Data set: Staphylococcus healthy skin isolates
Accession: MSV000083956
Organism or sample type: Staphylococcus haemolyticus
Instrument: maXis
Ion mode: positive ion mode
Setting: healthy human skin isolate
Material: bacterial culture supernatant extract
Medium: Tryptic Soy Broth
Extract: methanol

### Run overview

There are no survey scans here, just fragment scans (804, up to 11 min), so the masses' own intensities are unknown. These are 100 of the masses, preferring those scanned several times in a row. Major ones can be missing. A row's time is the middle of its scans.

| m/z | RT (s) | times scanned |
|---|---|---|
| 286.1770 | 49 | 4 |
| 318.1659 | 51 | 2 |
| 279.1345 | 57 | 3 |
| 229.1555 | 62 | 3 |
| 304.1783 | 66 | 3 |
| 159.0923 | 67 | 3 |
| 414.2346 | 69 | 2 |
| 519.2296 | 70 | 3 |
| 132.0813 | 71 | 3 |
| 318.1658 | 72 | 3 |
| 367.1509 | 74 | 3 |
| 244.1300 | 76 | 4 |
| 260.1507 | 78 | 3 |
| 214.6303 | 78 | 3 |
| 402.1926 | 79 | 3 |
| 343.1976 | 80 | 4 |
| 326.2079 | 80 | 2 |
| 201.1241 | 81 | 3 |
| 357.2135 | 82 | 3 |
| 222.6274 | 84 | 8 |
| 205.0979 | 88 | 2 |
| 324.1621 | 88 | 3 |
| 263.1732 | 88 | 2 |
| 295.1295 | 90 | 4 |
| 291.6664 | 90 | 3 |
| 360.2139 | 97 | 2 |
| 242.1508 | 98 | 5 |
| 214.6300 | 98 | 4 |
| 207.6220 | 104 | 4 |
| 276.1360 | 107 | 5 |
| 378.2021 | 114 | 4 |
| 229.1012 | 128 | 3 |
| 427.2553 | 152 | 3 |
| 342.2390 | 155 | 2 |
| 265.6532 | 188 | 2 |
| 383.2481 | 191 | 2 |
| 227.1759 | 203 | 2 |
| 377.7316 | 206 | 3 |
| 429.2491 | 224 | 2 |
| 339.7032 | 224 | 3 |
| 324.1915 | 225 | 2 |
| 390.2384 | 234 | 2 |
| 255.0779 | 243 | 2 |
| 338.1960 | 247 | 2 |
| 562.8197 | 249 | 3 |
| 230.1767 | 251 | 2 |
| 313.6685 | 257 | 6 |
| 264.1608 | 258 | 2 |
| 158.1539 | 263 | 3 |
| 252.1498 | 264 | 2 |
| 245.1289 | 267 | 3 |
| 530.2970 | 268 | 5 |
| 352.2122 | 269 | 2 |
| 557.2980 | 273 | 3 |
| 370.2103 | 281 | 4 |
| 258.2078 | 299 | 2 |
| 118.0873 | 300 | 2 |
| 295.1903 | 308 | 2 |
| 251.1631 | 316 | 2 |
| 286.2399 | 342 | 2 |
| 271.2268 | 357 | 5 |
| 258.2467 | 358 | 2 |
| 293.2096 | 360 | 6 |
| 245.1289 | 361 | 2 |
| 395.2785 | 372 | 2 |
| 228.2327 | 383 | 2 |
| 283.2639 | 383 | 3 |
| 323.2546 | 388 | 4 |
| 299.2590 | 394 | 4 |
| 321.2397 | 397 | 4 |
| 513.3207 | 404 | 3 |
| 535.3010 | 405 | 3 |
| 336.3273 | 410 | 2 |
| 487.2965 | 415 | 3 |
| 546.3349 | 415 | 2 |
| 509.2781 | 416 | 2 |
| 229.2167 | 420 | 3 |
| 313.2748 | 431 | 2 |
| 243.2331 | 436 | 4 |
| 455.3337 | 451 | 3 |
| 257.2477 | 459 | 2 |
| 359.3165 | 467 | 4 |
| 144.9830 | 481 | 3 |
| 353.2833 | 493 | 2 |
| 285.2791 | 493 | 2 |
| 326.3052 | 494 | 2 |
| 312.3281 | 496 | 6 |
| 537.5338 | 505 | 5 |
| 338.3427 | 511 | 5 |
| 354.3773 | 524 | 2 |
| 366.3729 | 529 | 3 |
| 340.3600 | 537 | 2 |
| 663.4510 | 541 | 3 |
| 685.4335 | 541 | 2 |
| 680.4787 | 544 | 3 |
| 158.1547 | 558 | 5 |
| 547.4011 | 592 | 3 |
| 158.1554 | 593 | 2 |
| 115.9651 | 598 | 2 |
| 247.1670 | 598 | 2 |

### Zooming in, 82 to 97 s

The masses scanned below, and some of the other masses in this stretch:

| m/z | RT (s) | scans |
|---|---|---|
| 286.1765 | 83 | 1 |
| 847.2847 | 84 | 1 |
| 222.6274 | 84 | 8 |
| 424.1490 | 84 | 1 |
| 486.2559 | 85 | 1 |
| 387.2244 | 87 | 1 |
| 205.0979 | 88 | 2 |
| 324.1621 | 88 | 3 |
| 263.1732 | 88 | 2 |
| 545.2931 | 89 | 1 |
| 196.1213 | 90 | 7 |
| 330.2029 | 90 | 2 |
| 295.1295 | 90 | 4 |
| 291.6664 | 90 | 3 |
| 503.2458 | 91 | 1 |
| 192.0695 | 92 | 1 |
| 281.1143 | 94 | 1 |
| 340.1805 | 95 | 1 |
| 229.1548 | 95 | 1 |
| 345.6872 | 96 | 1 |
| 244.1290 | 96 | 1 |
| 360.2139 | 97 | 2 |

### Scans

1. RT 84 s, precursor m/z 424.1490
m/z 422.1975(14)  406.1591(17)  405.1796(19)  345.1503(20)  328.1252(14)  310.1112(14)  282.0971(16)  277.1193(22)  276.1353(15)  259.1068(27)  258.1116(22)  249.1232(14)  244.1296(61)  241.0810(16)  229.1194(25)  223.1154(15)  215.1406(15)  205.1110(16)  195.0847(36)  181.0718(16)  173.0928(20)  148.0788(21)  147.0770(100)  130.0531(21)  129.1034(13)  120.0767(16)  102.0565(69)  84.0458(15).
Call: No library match. Tentative formulas, best first: C22H22N3O6+ 0.12. Low-mass fragments fit 102.0565 C4H8NO2+, 84.0458 C4H6NO+.

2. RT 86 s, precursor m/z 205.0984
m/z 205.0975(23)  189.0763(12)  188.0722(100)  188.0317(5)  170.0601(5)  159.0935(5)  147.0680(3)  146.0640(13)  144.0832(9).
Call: Likely Tryptophan, NC(Cc1c[nH]c2ccccc12)C(=O)O (C11H12N2O2, [M+H]+). Estimated probability 0.83. Likely class: Indoles and derivatives.
Ranked candidates for C11H12N2O2 [M+H]+:
Tryptophan, NC(Cc1c[nH]c2ccccc12)C(=O)O (0.83)
other (0.17)

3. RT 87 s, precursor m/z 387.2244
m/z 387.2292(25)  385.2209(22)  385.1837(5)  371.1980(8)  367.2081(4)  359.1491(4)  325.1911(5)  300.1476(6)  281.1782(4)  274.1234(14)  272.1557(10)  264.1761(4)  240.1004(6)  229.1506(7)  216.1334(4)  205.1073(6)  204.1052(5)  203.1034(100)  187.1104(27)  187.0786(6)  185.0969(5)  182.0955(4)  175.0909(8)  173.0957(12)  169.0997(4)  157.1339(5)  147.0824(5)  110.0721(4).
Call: Likely formula C17H30N4O6 ([M+H]+, ion C17H31N4O6+). This scan alone may not settle the call. Estimated probability 0.75.

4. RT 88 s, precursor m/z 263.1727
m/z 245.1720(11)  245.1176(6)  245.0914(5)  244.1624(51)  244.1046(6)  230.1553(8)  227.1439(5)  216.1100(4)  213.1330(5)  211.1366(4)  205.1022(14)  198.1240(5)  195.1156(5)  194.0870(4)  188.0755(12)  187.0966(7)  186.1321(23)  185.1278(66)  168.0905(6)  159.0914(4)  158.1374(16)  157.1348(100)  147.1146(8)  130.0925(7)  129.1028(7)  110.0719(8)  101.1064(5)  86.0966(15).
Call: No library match. No formula scored well. Mass differences fit C6H6 to 185.1278. Low-mass fragments fit 101.1064 C5H13N2+, 86.0966 C5H12N+.

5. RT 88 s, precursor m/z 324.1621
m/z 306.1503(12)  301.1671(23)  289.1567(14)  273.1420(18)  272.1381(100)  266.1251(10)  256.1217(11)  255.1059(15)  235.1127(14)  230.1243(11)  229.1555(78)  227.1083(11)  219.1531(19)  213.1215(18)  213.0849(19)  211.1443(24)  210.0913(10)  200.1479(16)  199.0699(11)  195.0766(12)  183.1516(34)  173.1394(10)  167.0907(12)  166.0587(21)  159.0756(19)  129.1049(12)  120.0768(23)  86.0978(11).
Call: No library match. No formula scored well. Mass differences fit H2O to 306.1503. Low-mass fragments fit 86.0978 C5H12N+.

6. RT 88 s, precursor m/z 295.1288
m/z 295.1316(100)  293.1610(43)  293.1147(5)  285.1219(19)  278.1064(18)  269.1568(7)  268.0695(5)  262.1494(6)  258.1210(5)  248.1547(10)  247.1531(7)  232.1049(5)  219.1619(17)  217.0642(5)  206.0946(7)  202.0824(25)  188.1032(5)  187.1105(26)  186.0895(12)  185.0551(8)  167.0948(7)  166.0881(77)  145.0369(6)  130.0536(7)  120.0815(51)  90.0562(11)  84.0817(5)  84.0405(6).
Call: Best ion formula, uncertain: C14H19N2O5+.

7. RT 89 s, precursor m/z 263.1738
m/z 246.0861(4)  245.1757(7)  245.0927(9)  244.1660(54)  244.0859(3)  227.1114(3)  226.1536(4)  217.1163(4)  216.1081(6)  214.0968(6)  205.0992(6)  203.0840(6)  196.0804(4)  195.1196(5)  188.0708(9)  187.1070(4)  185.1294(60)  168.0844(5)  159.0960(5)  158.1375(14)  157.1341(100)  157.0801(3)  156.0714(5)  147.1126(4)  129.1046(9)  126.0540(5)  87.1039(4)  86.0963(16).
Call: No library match. No formula scored well. Mass differences fit C6H6 to 185.1294. Low-mass fragments fit 86.0963 C5H12N+.

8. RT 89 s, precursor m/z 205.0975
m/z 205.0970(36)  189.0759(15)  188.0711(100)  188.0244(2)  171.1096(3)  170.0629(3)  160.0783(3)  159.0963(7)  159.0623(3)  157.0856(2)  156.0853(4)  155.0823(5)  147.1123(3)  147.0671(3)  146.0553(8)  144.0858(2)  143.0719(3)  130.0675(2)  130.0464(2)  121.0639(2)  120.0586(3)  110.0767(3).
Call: Likely Tryptophan, NC(Cc1c[nH]c2ccccc12)C(=O)O (C11H12N2O2, [M+H]+). This scan alone may not settle the call. Estimated probability 0.71.
Ranked candidates for C11H12N2O2 [M+H]+:
Tryptophan, NC(Cc1c[nH]c2ccccc12)C(=O)O (0.71)
other (0.29)

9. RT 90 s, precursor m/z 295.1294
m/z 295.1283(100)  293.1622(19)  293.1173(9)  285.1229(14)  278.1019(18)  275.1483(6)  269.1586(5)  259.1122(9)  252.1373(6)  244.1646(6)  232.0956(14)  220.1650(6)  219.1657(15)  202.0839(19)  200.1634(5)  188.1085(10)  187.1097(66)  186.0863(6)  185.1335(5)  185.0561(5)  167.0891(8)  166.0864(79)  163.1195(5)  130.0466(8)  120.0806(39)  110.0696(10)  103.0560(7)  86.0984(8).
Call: [M+H]+ of C14H18N2O5; best candidate, uncertain: Glutamylphenylalanine, NC(CCC(=O)NC(Cc1ccccc1)C(=O)O)C(=O)O. Estimated probability 0.56. Likely class: Carboxylic acids and derivatives.
Ranked candidates for C14H18N2O5 [M+H]+:
Glutamylphenylalanine, NC(CCC(=O)NC(Cc1ccccc1)C(=O)O)C(=O)O (0.56)
other (0.44)

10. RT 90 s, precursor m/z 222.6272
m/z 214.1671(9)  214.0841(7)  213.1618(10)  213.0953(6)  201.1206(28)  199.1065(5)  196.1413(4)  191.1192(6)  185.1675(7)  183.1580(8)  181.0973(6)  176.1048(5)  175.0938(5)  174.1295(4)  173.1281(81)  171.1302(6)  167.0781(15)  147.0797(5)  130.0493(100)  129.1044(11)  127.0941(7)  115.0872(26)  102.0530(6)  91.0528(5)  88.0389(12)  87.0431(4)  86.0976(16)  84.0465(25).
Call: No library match. No formula scored well.

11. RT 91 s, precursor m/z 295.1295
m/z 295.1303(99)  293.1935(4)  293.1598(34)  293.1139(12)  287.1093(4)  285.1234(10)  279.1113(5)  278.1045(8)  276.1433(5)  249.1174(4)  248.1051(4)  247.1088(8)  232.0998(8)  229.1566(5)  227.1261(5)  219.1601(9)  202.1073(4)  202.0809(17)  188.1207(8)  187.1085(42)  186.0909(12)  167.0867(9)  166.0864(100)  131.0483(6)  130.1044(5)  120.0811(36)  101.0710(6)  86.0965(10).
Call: [M+H]+ of C14H18N2O5; best candidate, uncertain: Glutamylphenylalanine, NC(CCC(=O)NC(Cc1ccccc1)C(=O)O)C(=O)O. Estimated probability 0.56. Likely class: Carboxylic acids and derivatives.
Ranked candidates for C14H18N2O5 [M+H]+:
Glutamylphenylalanine, NC(CCC(=O)NC(Cc1ccccc1)C(=O)O)C(=O)O (0.56)
other (0.44)

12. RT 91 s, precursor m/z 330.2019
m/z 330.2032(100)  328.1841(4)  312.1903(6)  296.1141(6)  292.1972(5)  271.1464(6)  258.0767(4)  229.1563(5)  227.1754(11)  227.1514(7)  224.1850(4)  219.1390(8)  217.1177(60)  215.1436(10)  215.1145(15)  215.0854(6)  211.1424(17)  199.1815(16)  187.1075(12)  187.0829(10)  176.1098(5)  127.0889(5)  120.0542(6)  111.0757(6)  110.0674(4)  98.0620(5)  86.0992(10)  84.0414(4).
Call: Likely formula C15H27N3O5 ([M+H]+, ion C15H28N3O5+). This scan alone may not settle the call. Estimated probability 0.73.
Ranked candidates for C15H27N3O5 [M+H]+:
Ile-Pro-Thr, CCC(C)C(N)C(=O)N1CCCC1C(=O)NC(C(=O)O)C(C)O (0.14)
Leu-Pro-Thr, CC(C)CC(N)C(=O)N1CCCC1C(=O)NC(C(=O)O)C(C)O (0.05)
other (0.81)

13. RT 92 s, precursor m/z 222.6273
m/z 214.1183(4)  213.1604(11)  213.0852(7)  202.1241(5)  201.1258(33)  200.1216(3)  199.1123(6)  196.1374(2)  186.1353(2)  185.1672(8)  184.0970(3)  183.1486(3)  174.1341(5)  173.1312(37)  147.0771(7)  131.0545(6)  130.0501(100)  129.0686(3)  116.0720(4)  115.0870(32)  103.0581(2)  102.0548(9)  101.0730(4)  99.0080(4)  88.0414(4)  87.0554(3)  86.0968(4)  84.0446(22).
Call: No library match. No formula scored well.

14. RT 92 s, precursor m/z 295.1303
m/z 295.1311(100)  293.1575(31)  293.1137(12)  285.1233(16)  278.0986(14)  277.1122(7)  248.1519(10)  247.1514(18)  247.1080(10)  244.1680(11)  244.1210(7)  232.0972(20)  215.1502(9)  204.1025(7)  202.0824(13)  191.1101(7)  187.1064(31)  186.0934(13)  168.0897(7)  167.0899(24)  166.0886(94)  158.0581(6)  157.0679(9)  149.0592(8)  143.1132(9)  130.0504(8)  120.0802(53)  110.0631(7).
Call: Best ion formula, uncertain: C14H19N2O5+.

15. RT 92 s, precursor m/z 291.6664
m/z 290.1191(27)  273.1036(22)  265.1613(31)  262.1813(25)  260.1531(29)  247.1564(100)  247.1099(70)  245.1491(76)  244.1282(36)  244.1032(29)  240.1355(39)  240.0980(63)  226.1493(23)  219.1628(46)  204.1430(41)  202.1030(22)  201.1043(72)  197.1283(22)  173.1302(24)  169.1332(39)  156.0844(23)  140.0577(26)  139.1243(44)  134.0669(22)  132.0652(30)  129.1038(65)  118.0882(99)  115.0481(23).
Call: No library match. No formula scored well.

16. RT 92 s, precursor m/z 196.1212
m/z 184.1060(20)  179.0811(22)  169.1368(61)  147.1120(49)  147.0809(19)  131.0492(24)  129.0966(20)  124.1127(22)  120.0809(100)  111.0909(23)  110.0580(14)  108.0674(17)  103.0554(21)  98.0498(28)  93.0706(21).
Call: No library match. No formula scored well. Low-mass fragments fit 124.1127 C8H14N+.

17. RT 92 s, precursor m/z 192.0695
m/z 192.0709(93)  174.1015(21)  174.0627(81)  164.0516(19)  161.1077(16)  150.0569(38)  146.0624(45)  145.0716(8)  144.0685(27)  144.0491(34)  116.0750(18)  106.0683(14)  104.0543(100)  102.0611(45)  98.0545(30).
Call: Likely formula C7H13NO3S ([M+H]+, ion C7H14NO3S+). Estimated probability 0.87.

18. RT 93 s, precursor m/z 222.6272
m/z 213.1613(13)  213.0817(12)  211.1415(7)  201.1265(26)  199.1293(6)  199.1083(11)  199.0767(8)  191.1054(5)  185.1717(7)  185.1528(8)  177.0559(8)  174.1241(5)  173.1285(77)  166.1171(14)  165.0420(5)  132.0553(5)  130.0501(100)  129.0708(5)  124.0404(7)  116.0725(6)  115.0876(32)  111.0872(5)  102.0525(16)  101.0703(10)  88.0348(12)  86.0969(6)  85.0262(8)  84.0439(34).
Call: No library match. No formula scored well.

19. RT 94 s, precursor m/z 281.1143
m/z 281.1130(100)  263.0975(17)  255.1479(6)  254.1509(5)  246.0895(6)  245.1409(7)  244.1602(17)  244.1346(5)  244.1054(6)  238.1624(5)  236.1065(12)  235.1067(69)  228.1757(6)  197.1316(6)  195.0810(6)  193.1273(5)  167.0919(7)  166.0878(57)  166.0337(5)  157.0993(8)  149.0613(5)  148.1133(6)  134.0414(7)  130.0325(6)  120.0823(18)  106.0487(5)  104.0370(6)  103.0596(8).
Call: Tentatively Asp-Phe, NC(CC(=O)O)C(=O)NC(Cc1ccccc1)C(=O)O or a related isomer (C13H16N2O5, [M+H]+). Estimated probability 0.56. Likely class: Carboxylic acids and derivatives.

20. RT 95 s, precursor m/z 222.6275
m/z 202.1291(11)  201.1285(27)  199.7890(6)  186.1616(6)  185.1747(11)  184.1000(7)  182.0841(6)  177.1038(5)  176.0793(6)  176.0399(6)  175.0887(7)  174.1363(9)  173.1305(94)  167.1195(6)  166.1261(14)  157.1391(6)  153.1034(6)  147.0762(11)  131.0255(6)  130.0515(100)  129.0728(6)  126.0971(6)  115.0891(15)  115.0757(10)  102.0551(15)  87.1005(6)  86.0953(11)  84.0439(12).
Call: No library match. No formula scored well.

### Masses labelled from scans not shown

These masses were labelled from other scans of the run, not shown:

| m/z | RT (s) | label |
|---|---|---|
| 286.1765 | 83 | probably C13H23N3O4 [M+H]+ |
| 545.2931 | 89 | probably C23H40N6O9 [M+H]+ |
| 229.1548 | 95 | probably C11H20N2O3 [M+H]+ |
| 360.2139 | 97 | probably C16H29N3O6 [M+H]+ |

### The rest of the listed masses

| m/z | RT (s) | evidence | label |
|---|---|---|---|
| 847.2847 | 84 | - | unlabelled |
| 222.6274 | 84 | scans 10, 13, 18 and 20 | unlabelled |
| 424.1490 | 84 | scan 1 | unlabelled |
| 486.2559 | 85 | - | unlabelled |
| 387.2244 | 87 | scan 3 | probably C17H30N4O6 [M+H]+ |
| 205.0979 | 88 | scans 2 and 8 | likely Tryptophan, C11H12N2O2 [M+H]+ |
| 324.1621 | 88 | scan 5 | unlabelled |
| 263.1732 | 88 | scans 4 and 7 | unlabelled |
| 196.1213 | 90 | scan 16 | unlabelled |
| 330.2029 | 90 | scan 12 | probably C15H27N3O5 [M+H]+ |
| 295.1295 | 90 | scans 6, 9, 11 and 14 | tentatively Glutamylphenylalanine, C14H18N2O5 [M+H]+ |
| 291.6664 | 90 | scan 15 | unlabelled |
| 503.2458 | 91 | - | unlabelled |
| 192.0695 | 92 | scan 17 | probably C7H13NO3S [M+H]+ |
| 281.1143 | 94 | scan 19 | tentatively Asp-Phe or an isomer, C13H16N2O5 [M+H]+ |
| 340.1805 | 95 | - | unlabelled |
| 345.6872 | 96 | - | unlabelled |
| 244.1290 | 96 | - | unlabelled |